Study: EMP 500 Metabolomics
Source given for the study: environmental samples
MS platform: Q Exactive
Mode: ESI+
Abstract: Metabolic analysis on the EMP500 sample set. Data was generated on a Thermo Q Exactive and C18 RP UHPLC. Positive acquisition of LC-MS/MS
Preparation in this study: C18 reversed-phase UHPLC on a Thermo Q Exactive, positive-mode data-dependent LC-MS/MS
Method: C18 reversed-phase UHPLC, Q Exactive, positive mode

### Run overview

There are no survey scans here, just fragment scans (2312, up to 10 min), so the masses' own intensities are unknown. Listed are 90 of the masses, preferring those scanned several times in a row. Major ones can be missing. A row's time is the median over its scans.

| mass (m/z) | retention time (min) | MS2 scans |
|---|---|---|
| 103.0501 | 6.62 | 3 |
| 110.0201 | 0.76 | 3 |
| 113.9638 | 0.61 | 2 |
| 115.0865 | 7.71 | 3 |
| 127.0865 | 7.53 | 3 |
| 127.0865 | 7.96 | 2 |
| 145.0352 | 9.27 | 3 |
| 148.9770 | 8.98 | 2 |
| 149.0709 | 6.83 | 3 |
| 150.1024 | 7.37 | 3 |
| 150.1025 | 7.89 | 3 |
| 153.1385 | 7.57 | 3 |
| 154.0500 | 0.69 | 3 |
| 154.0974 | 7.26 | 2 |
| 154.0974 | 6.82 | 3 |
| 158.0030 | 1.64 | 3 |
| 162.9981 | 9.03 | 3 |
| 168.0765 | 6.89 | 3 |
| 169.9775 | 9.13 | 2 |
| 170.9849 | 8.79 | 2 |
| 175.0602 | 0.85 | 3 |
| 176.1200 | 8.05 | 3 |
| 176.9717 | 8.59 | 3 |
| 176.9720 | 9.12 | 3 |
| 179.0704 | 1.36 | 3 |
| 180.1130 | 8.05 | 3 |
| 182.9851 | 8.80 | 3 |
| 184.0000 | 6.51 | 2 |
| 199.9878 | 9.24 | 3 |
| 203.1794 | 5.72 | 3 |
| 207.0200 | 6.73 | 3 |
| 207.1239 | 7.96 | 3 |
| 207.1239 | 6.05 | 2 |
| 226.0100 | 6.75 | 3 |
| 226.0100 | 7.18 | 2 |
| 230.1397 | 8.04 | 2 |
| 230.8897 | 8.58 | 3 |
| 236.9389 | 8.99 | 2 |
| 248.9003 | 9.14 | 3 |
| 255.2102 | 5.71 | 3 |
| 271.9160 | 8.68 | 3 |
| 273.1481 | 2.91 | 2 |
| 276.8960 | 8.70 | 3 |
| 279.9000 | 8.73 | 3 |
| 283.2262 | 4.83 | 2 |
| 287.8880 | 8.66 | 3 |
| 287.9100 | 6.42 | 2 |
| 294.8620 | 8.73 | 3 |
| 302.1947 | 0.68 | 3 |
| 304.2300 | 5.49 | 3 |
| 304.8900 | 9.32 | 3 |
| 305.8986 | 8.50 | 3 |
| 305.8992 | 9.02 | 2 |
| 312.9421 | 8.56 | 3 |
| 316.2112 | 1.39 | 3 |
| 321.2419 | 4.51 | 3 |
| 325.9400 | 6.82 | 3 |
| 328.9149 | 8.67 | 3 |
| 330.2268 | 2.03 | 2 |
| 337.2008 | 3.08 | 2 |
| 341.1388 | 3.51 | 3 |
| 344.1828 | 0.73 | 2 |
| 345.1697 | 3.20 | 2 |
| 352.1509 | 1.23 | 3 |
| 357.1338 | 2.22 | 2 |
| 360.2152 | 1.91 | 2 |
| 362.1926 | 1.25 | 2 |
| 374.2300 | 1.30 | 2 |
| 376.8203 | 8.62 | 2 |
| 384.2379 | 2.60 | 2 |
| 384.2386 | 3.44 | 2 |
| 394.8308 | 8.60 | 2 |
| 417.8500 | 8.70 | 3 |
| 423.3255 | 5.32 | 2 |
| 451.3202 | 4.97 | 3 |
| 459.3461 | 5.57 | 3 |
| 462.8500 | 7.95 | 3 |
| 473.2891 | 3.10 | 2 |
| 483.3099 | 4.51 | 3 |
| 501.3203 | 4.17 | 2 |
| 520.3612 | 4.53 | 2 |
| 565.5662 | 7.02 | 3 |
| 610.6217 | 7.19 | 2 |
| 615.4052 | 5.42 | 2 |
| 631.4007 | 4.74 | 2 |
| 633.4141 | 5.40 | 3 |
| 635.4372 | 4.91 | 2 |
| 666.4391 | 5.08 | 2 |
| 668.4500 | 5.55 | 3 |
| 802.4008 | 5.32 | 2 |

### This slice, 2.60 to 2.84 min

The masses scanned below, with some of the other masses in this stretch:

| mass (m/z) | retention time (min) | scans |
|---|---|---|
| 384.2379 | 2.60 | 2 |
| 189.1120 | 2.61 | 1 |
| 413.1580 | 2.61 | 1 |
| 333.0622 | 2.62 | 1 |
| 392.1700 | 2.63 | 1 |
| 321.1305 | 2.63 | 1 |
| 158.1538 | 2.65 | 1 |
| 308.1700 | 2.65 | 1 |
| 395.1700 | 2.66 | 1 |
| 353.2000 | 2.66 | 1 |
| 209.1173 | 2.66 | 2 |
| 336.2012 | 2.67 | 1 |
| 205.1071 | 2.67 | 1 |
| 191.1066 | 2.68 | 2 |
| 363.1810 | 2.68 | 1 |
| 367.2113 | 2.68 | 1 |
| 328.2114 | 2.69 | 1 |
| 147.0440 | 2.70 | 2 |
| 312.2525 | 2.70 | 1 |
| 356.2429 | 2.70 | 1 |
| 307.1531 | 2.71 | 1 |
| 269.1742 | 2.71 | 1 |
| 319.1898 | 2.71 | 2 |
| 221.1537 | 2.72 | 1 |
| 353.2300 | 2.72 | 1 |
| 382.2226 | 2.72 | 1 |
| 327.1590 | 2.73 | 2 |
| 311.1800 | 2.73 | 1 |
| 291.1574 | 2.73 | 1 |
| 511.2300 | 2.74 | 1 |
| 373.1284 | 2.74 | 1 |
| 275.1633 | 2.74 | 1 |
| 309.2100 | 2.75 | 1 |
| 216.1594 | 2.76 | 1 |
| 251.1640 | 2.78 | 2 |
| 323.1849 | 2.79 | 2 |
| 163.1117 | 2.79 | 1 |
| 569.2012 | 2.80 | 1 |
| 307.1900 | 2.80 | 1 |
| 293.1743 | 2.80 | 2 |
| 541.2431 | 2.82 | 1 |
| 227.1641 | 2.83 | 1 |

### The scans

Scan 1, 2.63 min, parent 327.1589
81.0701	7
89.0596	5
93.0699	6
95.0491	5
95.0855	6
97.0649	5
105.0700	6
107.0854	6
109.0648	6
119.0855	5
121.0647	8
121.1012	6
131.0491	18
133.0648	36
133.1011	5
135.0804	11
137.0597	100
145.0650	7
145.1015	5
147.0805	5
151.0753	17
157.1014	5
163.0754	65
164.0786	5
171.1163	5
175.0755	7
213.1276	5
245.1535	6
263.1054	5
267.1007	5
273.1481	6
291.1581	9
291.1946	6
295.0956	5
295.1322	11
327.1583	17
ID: Composition C20H23O4+; not identified further. Estimated probability 1.00.
Assigned peaks:
  327.1583: C20H23O4+ (precursor)
  295.1322: C19H19O3+ loss of CH4O
  273.1481: C17H21O3+ loss of C3H2O
  267.1007: C17H15O3+ loss of C3H8O
  245.1535: C16H21O2+ loss of C4H2O2
  213.1276: C15H17O+
  175.0755: C11H11O2+
  171.1163: C13H15+
  163.0754: C10H11O2+
  157.1014: C12H13+
  151.0753: C9H11O2+
  147.0805: C10H11O+
  145.0650: C10H9O+
  137.0597: C8H9O2+
  135.0804: C9H11O+
  133.0648: C9H9O+
  131.0491: C9H7O+
  121.0647: C8H9O+
  119.0855: C9H11+
  109.0648: C7H9O+
  107.0854: C8H11+
  105.0700: C8H9+
  97.0649: C6H9O+
  95.0855: C7H11+
  95.0491: C6H7O+
  93.0699: C7H9+
  81.0701: C6H9+

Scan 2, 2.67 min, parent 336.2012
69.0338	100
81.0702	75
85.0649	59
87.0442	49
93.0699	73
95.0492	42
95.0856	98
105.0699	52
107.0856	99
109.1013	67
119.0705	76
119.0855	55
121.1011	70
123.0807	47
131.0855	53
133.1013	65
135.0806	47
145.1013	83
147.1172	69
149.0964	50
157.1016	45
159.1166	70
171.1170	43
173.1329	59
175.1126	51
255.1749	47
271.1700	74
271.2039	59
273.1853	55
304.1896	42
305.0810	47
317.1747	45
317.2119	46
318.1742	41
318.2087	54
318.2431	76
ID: Ion C15H30NO7+, likely [M+NH4]+ of C15H26O7; structure open. This scan alone may not settle the call. Estimated probability 0.88.
Assigned peaks:
  175.1126: C12H15O+
  173.1329: C13H17+
  171.1170: C13H15+
  157.1016: C12H13+
  149.0964: C10H13O+
  135.0806: C9H11O+
  123.0807: C8H11O+
  119.0855: C9H11+
  119.0705: C5H11O3+
  109.1013: C8H13+
  107.0856: C8H11+
  105.0699: C8H9+
  95.0856: C7H11+
  95.0492: C6H7O+
  93.0699: C7H9+
  87.0442: C4H7O2+
  85.0649: C5H9O+
  81.0702: C6H9+
  69.0338: C4H5O+

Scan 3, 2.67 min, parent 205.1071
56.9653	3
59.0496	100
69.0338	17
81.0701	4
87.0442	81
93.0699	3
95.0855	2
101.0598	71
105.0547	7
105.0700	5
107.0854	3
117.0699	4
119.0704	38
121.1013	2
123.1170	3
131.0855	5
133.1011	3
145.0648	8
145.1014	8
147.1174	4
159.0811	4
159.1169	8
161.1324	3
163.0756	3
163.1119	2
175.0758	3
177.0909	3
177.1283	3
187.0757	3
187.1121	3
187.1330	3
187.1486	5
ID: Ion C9H17O5+, likely [M+H]+ of C9H16O5; structure open. Estimated probability 0.96.
Possible structures for C9H16O5 [M+H]+ (probability):
  0.11 [(2R)-4-methoxy-4-oxobutan-2-yl] (3R)-3-hydroxybutanoate, COC(=O)CC(C)OC(=O)CC(C)O (in silico)
  0.89 something else
Assigned peaks:
  119.0704: C5H11O3+ loss of C4H6O2
  105.0700: C8H9+
  105.0547: C4H9O3+
  101.0598: C5H9O2+
  87.0442: C4H7O2+
  69.0338: C4H5O+
  59.0496: C3H7O+

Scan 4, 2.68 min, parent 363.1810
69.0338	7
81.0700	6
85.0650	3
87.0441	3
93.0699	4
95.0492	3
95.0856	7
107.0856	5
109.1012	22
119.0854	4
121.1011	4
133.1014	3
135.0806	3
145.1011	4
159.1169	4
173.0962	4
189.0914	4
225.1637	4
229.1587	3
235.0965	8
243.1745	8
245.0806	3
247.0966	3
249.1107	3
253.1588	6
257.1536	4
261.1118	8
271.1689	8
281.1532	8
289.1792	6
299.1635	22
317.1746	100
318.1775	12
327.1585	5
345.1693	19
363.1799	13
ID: Composition C20H27O6+; not identified further. Estimated probability 1.00.
Assigned peaks:
  363.1799: C20H27O6+ (precursor)
  345.1693: C20H25O5+ loss of H2O
  327.1585: C20H23O4+ loss of 2 H2O
  317.1746: C19H25O4+ loss of CH2O2
  299.1635: C19H23O3+ loss of CH2O2 + H2O
  289.1792: C18H25O3+ loss of C2H2O3
  281.1532: C19H21O2+
  271.1689: C18H23O2+ loss of C2H4O4
  261.1118: C15H17O4+
  257.1536: C17H21O2+
  253.1588: C18H21O+
  243.1745: C17H23O+
  235.0965: C13H15O4+
  109.1012: C8H13+
  107.0856: C8H11+
  95.0856: C7H11+
  93.0699: C7H9+
  81.0700: C6H9+
  69.0338: C4H5O+

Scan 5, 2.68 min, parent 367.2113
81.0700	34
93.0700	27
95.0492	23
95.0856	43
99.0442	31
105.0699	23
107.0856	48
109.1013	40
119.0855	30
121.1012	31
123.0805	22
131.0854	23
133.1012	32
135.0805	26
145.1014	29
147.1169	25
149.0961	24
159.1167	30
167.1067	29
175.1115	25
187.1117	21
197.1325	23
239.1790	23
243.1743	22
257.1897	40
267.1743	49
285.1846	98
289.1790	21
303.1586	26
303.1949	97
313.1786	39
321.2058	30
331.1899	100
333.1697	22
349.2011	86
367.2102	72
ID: Composition C20H31O6+; not identified further. Estimated probability 1.00.
Assigned peaks:
  367.2102: C20H31O6+ (precursor)
  349.2011: C20H29O5+ loss of H2O
  333.1697: C19H25O5+
  331.1899: C20H27O4+ loss of 2 H2O
  321.2058: C19H29O4+ loss of CH2O2
  313.1786: C20H25O3+ loss of 3 H2O
  303.1949: C19H27O3+ loss of CH2O2 + H2O
  303.1586: C18H23O4+
  289.1790: C18H25O3+ loss of C2H6O3
  285.1846: C19H25O2+
  267.1743: C19H23O+
  257.1897: C18H25O+
  243.1743: C17H23O+
  239.1790: C18H23+
  197.1325: C15H17+
  187.1117: C13H15O+
  175.1115: C12H15O+
  167.1067: C10H15O2+
  149.0961: C10H13O+
  135.0805: C9H11O+
  123.0805: C8H11O+
  119.0855: C9H11+
  109.1013: C8H13+
  107.0856: C8H11+
  105.0699: C8H9+
  99.0442: C5H7O2+
  95.0856: C7H11+
  95.0492: C6H7O+
  93.0700: C7H9+
  81.0700: C6H9+

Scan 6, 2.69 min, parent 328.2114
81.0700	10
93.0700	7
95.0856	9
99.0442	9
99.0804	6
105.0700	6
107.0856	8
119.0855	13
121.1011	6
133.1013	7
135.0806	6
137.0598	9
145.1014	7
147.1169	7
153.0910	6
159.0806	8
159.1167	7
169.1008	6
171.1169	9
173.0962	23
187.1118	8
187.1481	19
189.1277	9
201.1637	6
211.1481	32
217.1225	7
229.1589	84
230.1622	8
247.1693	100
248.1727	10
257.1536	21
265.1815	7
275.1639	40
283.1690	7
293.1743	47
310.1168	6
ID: Ion C17H30NO5+, likely [M+NH4]+ of C17H26O5; structure open. Estimated probability 0.99.
Assigned peaks:
  293.1743: C17H25O4+ loss of H2O + NH3
  275.1639: C17H23O3+ loss of 2 H2O + NH3
  257.1536: C17H21O2+
  247.1693: C16H23O2+
  229.1589: C16H21O+
  217.1225: C14H17O2+
  211.1481: C16H19+
  201.1637: C15H21+
  187.1481: C14H19+
  173.0962: C12H13O+
  171.1169: C13H15+
  169.1008: C13H13+
  159.0806: C11H11O+
  153.0910: C9H13O2+
  137.0598: C8H9O2+
  135.0806: C9H11O+
  119.0855: C9H11+
  107.0856: C8H11+
  105.0700: C8H9+
  99.0804: C6H11O+
  99.0442: C5H7O2+
  95.0856: C7H11+
  93.0700: C7H9+
  81.0700: C6H9+

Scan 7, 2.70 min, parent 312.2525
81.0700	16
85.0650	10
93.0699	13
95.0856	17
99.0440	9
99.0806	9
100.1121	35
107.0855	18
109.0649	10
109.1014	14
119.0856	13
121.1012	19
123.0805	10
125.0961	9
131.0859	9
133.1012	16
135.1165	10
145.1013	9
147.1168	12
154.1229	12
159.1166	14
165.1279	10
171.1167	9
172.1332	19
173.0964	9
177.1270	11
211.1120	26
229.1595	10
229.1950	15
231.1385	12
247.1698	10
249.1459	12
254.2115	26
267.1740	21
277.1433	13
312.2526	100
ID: Best ion formula, uncertain: C18H34NO3+. Estimated probability 0.57.
Possible structures for C18H30O3 [M+NH4]+ (probability):
  0.16 juvenile hormone I, CCC(=CCCC(C)=CC(=O)OC)CCC1OC1(C)CC
  0.84 something else
Assigned peaks:
  312.2526: C18H34NO3+ (precursor)
  254.2115: C15H28NO2+ loss of C3H6O
  229.1950: C17H25+
  172.1332: C9H18NO2+
  171.1167: C13H15+
  165.1279: C11H17O+
  154.1229: C9H16NO+
  135.1165: C10H15+
  125.0961: C8H13O+
  123.0805: C8H11O+
  119.0856: C9H11+
  109.1014: C8H13+
  109.0649: C7H9O+
  107.0855: C8H11+
  100.1121: C6H14N+
  99.0806: C6H11O+
  99.0440: C5H7O2+
  95.0856: C7H11+
  93.0699: C7H9+
  85.0650: C5H9O+
  81.0700: C6H9+

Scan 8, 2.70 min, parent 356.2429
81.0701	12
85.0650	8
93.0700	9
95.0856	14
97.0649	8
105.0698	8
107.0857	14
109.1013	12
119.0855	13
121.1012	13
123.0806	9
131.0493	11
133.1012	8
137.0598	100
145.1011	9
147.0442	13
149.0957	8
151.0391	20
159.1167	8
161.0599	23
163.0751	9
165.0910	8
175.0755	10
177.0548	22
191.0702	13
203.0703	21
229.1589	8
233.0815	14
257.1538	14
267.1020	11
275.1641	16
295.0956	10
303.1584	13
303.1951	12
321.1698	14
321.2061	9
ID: Best ion formula, uncertain: C19H34NO5+. Estimated probability 0.83.
Assigned peaks:
  321.2061: C19H29O4+ loss of H2O + NH3
  303.1951: C19H27O3+ loss of 2 H2O + NH3
  275.1641: C17H23O3+
  257.1538: C17H21O2+
  229.1589: C16H21O+
  191.0702: C11H11O3+
  177.0548: C10H9O3+
  175.0755: C11H11O2+
  165.0910: C10H13O2+
  163.0751: C10H11O2+
  161.0599: C10H9O2+
  151.0391: C8H7O3+
  149.0957: C10H13O+
  147.0442: C9H7O2+
  137.0598: C8H9O2+
  131.0493: C9H7O+
  123.0806: C8H11O+
  119.0855: C9H11+
  109.1013: C8H13+
  107.0857: C8H11+
  105.0698: C8H9+
  97.0649: C6H9O+
  95.0856: C7H11+
  93.0700: C7H9+
  85.0650: C5H9O+
  81.0701: C6H9+

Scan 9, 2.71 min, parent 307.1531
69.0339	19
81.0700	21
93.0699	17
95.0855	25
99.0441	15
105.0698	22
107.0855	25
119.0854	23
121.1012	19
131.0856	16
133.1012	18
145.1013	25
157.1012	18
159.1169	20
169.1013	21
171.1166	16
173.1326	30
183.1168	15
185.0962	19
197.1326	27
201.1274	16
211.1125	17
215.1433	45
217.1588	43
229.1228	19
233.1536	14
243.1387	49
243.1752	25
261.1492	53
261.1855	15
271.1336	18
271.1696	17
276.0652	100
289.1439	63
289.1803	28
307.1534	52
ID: Ion C17H23O5+, likely [M+H]+ of C17H22O5; structure open. Estimated probability 0.75.
Assigned peaks:
  307.1534: C17H23O5+ (precursor)
  289.1439: C17H21O4+ loss of H2O
  271.1336: C17H19O3+ loss of 2 H2O
  261.1492: C16H21O3+ loss of CH2O2
  243.1387: C16H19O2+ loss of CH2O2 + H2O
  233.1536: C15H21O2+ loss of C2H2O3
  229.1228: C15H17O2+ loss of C2H6O3
  217.1588: C15H21O+ loss of C2H2O4
  215.1433: C15H19O+ loss of C2H4O4
  211.1125: C15H15O+
  201.1274: C14H17O+
  197.1326: C15H17+
  185.0962: C13H13O+
  183.1168: C14H15+
  173.1326: C13H17+
  171.1166: C13H15+
  169.1013: C13H13+
  157.1012: C12H13+
  119.0854: C9H11+
  107.0855: C8H11+
  105.0698: C8H9+
  99.0441: C5H7O2+
  95.0855: C7H11+
  93.0699: C7H9+
  81.0700: C6H9+
  69.0339: C4H5O+

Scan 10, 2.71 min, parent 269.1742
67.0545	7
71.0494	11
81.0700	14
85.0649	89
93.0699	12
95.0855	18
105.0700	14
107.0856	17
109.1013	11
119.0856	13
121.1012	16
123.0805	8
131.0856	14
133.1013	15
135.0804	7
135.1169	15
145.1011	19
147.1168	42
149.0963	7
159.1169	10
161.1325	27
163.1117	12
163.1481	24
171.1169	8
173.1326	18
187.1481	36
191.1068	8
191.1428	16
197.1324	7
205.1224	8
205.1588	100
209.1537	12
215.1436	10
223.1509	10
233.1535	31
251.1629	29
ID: Ion C15H25O4+, likely [M+H]+ of C15H24O4; structure open. Estimated probability 0.73.
Assigned peaks:
  233.1535: C15H21O2+ loss of 2 H2O
  215.1436: C15H19O+ loss of 3 H2O
  209.1537: C13H21O2+ loss of C2H4O2
  205.1588: C14H21O+ loss of CH2O2 + H2O
  205.1224: C13H17O2+
  197.1324: C15H17+
  191.1428: C13H19O+ loss of C2H6O3
  191.1068: C12H15O2+
  187.1481: C14H19+
  173.1326: C13H17+
  171.1169: C13H15+
  163.1481: C12H19+
  163.1117: C11H15O+
  161.1325: C12H17+
  149.0963: C10H13O+
  135.1169: C10H15+
  135.0804: C9H11O+
  123.0805: C8H11O+
  119.0856: C9H11+
  109.1013: C8H13+
  107.0856: C8H11+
  105.0700: C8H9+
  95.0855: C7H11+
  93.0699: C7H9+
  85.0649: C5H9O+
  81.0700: C6H9+
  71.0494: C4H7O+
  67.0545: C5H7+

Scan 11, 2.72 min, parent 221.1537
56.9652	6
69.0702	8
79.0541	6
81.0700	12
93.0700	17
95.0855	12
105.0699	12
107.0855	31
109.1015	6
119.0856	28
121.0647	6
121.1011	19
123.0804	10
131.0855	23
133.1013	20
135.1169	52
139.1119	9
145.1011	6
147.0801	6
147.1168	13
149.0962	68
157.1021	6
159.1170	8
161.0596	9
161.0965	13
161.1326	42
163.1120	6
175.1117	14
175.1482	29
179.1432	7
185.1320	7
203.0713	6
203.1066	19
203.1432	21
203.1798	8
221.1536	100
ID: Composition C14H21O2+; not identified further. Estimated probability 1.00.
Assigned peaks:
  221.1536: C14H21O2+ (precursor)
  203.1432: C14H19O+ loss of H2O
  185.1320: C14H17+ loss of 2 H2O
  179.1432: C12H19O+ loss of C2H2O
  175.1482: C13H19+ loss of CH2O2
  175.1117: C12H15O+ loss of C2H6O
  163.1120: C11H15O+ loss of C3H6O
  161.1326: C12H17+ loss of C2H4O2
  161.0965: C11H13O+ loss of C3H8O
  157.1021: C12H13+
  149.0962: C10H13O+ loss of C4H8O
  147.0801: C10H11O+ loss of C4H10O
  139.1119: C9H15O+ loss of C5H6O
  135.1169: C10H15+ loss of C4H6O2
  123.0804: C8H11O+ loss of C6H10O
  121.0647: C8H9O+
  119.0856: C9H11+
  109.1015: C8H13+
  107.0855: C8H11+
  105.0699: C8H9+
  95.0855: C7H11+
  93.0700: C7H9+
  81.0700: C6H9+
  79.0541: C6H7+
  69.0702: C5H9+

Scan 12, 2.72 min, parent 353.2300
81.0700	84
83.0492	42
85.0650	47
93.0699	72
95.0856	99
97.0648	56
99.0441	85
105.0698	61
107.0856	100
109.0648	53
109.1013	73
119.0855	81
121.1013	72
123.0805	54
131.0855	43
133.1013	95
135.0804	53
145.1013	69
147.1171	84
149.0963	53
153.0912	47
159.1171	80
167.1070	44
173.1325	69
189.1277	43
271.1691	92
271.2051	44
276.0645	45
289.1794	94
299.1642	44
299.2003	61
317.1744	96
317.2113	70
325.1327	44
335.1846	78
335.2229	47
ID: Ion C20H33O5+, likely [M+H]+ of C20H32O5; structure open. Estimated probability 0.80.
Assigned peaks:
  335.2229: C20H31O4+ loss of H2O
  317.2113: C20H29O3+ loss of 2 H2O
  299.2003: C20H27O2+ loss of 3 H2O
  289.1794: C18H25O3+
  271.2051: C19H27O+
  271.1691: C18H23O2+
  189.1277: C13H17O+
  173.1325: C13H17+
  167.1070: C10H15O2+
  153.0912: C9H13O2+
  149.0963: C10H13O+
  135.0804: C9H11O+
  123.0805: C8H11O+
  119.0855: C9H11+
  109.1013: C8H13+
  109.0648: C7H9O+
  107.0856: C8H11+
  105.0698: C8H9+
  99.0441: C5H7O2+
  97.0648: C6H9O+
  95.0856: C7H11+
  93.0699: C7H9+
  85.0650: C5H9O+
  83.0492: C5H7O+
  81.0700: C6H9+

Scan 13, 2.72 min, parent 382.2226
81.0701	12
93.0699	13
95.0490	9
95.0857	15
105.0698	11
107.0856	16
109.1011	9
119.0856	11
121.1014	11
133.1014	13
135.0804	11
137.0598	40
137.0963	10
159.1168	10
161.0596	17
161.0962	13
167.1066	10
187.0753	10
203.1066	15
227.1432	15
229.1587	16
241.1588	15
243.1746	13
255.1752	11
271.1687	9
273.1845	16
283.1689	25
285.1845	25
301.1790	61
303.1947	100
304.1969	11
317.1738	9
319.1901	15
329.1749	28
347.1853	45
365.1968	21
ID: Ion C20H32NO6+, likely [M+NH4]+ of C20H28O6; structure open. Estimated probability 0.97.
Assigned peaks:
  365.1968: C20H29O6+ loss of NH3
  347.1853: C20H27O5+ loss of H2O + NH3
  329.1749: C20H25O4+ loss of 2 H2O + NH3
  319.1901: C19H27O4+ loss of CH5NO2
  317.1738: C19H25O4+
  303.1947: C19H27O3+ loss of CH5NO3
  301.1790: C19H25O3+
  285.1845: C19H25O2+
  283.1689: C19H23O2+
  273.1845: C18H25O2+
  271.1687: C18H23O2+
  255.1752: C18H23O+
  243.1746: C17H23O+
  241.1588: C17H21O+
  229.1587: C16H21O+
  203.1066: C13H15O2+
  187.0753: C12H11O2+
  167.1066: C10H15O2+
  161.0962: C11H13O+
  161.0596: C10H9O2+
  137.0963: C9H13O+
  137.0598: C8H9O2+
  135.0804: C9H11O+
  119.0856: C9H11+
  109.1011: C8H13+
  107.0856: C8H11+
  105.0698: C8H9+
  95.0857: C7H11+
  95.0490: C6H7O+
  93.0699: C7H9+
  81.0701: C6H9+

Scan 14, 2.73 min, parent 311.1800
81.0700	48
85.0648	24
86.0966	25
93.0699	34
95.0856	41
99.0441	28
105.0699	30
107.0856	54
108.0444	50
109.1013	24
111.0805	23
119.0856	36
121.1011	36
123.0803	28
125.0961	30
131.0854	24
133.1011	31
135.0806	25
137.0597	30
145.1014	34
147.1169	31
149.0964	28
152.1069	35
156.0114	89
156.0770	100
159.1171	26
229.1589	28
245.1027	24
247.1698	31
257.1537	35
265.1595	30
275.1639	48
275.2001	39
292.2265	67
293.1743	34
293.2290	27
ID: Fragments with one fitting formula: 149.0964 C10H13O+, 135.0806 C9H11O+, 125.0961 C8H13O+, 119.0856 C9H11+, 111.0805 C7H11O+, 109.1013 C8H13+, 108.0444 C6H6NO+, 107.0856 C8H11+, 105.0699 C8H9+, 99.0441 C5H7O2+, 95.0856 C7H11+, 93.0699 C7H9+, 86.0966 C5H12N+, 85.0648 C5H9O+, 81.0700 C6H9+. Possible markers: 86.0966 (leucine or isoleucine immonium).

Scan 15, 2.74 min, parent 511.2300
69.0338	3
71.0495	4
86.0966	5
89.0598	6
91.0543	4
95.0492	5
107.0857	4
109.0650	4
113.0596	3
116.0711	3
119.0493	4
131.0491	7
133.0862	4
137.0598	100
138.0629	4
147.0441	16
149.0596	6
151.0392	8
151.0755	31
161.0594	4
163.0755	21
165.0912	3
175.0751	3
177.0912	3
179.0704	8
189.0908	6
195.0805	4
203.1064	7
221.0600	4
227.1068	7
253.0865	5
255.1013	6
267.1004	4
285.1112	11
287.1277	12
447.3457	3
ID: Best ion formula, uncertain: C29H35O8+. Estimated probability 0.69.
Assigned peaks:
  287.1277: C17H19O4+
  285.1112: C17H17O4+
  255.1013: C16H15O3+
  253.0865: C16H13O3+
  227.1068: C15H15O2+
  203.1064: C13H15O2+
  189.0908: C12H13O2+
  179.0704: C10H11O3+
  163.0755: C10H11O2+
  151.0755: C9H11O2+
  151.0392: C8H7O3+
  149.0596: C9H9O2+
  147.0441: C9H7O2+
  137.0598: C8H9O2+
  131.0491: C9H7O+
  119.0493: C8H7O+
  95.0492: C6H7O+
  71.0495: C4H7O+

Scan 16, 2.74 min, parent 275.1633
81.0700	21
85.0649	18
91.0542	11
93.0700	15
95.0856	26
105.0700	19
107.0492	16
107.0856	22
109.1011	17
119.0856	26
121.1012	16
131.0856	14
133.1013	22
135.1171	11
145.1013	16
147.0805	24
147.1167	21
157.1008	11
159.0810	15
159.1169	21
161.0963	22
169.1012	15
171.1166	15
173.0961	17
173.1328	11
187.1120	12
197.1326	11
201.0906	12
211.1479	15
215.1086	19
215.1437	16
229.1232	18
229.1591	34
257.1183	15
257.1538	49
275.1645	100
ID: Elutes with scan 6, and the two masses fit one molecule, C17H26O5, as [M+NH4]+ there and [M+H-2H2O]+ here. So this ion is probably C17H23O3+.
Assigned peaks:
  275.1645: C17H23O3+ (precursor)
  257.1538: C17H21O2+ loss of H2O
  229.1591: C16H21O+ loss of CH2O2
  215.1437: C15H19O+ loss of C2H4O2
  211.1479: C16H19+ loss of CH2O2 + H2O
  197.1326: C15H17+ loss of C2H6O3
  173.1328: C13H17+
  173.0961: C12H13O+
  171.1166: C13H15+
  169.1012: C13H13+
  161.0963: C11H13O+
  159.0810: C11H11O+
  157.1008: C12H13+
  147.0805: C10H11O+
  135.1171: C10H15+
  119.0856: C9H11+
  109.1011: C8H13+
  107.0856: C8H11+
  107.0492: C7H7O+
  105.0700: C8H9+
  95.0856: C7H11+
  93.0700: C7H9+
  91.0542: C7H7+
  85.0649: C5H9O+
  81.0700: C6H9+

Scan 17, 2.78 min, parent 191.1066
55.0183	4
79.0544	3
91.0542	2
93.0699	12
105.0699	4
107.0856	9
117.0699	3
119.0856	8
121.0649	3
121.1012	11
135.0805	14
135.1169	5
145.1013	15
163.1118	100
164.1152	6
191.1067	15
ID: Composition C12H15O2+; not identified further. Estimated probability 1.00.
Assigned peaks:
  191.1067: C12H15O2+ (precursor)
  163.1118: C11H15O+ loss of CO
  135.1169: C10H15+ loss of C2O2
  135.0805: C9H11O+ loss of C3H4O
  119.0856: C9H11+ loss of C3H4O2
  107.0856: C8H11+ loss of C4H4O2
  93.0699: C7H9+ loss of C5H6O2

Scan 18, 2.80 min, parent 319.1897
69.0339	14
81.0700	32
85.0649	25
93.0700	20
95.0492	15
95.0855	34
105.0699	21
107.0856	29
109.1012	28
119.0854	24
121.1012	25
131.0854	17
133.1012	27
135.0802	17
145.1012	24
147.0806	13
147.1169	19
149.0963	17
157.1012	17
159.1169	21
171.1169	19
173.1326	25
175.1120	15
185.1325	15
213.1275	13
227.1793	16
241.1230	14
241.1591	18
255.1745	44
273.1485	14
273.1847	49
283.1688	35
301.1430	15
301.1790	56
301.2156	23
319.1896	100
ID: Composition C19H27O4+; not identified further. Estimated probability 1.00.
Assigned peaks:
  319.1896: C19H27O4+ (precursor)
  301.1790: C19H25O3+ loss of H2O
  283.1688: C19H23O2+ loss of 2 H2O
  273.1847: C18H25O2+ loss of CH2O2
  273.1485: C17H21O3+ loss of C2H6O
  255.1745: C18H23O+ loss of CH2O2 + H2O
  241.1591: C17H21O+ loss of C2H6O3
  241.1230: C16H17O2+
  227.1793: C17H23+ loss of C2H4O4
  213.1275: C15H17O+
  185.1325: C14H17+
  175.1120: C12H15O+
  173.1326: C13H17+
  171.1169: C13H15+
  157.1012: C12H13+
  149.0963: C10H13O+
  147.0806: C10H11O+
  135.0802: C9H11O+
  119.0854: C9H11+
  109.1012: C8H13+
  107.0856: C8H11+
  105.0699: C8H9+
  95.0855: C7H11+
  95.0492: C6H7O+
  93.0700: C7H9+
  85.0649: C5H9O+
  81.0700: C6H9+
  69.0339: C4H5O+

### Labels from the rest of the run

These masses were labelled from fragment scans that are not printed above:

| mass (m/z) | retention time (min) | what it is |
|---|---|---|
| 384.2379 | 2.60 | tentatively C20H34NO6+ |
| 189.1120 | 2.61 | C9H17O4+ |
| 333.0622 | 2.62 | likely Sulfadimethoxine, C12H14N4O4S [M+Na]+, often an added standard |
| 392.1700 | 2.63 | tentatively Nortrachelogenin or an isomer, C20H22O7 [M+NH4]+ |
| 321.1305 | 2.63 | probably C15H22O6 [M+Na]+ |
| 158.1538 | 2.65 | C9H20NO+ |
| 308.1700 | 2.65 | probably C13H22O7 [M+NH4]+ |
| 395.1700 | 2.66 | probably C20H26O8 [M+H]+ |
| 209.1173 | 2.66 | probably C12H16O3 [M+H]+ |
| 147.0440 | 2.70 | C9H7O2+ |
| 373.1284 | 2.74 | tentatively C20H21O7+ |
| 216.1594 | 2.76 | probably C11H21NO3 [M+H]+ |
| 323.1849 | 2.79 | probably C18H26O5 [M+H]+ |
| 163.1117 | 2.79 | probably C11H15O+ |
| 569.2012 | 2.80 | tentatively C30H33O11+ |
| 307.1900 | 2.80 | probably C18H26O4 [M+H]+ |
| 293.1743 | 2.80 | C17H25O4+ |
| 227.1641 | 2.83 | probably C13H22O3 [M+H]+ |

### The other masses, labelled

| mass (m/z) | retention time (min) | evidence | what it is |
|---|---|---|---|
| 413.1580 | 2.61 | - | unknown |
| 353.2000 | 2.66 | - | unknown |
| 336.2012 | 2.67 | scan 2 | probably C15H26O7 [M+NH4]+ |
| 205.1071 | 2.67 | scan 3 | probably C9H16O5 [M+H]+ |
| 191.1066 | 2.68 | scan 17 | C12H15O2+ |
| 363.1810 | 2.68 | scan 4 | C20H27O6+ |
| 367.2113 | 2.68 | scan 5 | C20H31O6+ |
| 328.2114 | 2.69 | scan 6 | probably C17H26O5 [M+NH4]+ |
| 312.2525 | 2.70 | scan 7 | tentatively C18H34NO3+ |
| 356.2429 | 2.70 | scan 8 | tentatively C19H34NO5+ |
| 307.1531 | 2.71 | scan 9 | probably C17H22O5 [M+H]+ |
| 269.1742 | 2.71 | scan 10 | probably C15H24O4 [M+H]+ |
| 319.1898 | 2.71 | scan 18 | C19H27O4+ |
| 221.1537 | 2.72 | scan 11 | C14H21O2+ |
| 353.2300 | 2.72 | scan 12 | probably C20H32O5 [M+H]+ |
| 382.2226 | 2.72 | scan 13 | probably C20H28O6 [M+NH4]+ |
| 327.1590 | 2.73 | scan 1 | C20H23O4+ |
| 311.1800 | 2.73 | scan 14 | unknown |
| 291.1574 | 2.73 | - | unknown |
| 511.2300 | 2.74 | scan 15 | tentatively C29H35O8+ |
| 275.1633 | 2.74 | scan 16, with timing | probably [M+H-2H2O]+ of the molecule that gives 328.2114 (C17H26O5) |
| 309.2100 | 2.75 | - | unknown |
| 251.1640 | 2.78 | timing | probably [M+H-H2O]+ of the molecule that gives 269.1742 (C15H24O4) |
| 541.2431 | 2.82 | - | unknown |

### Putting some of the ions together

- At 2.69 min, 2 masses probably come from one molecule, C17H26O5: 328.2114 [M+NH4]+ and 275.1633 [M+H-2H2O]+.
- At 2.71 min, 2 masses probably come from one molecule, C15H24O4: 269.1742 [M+H]+ and 251.1640 [M+H-H2O]+.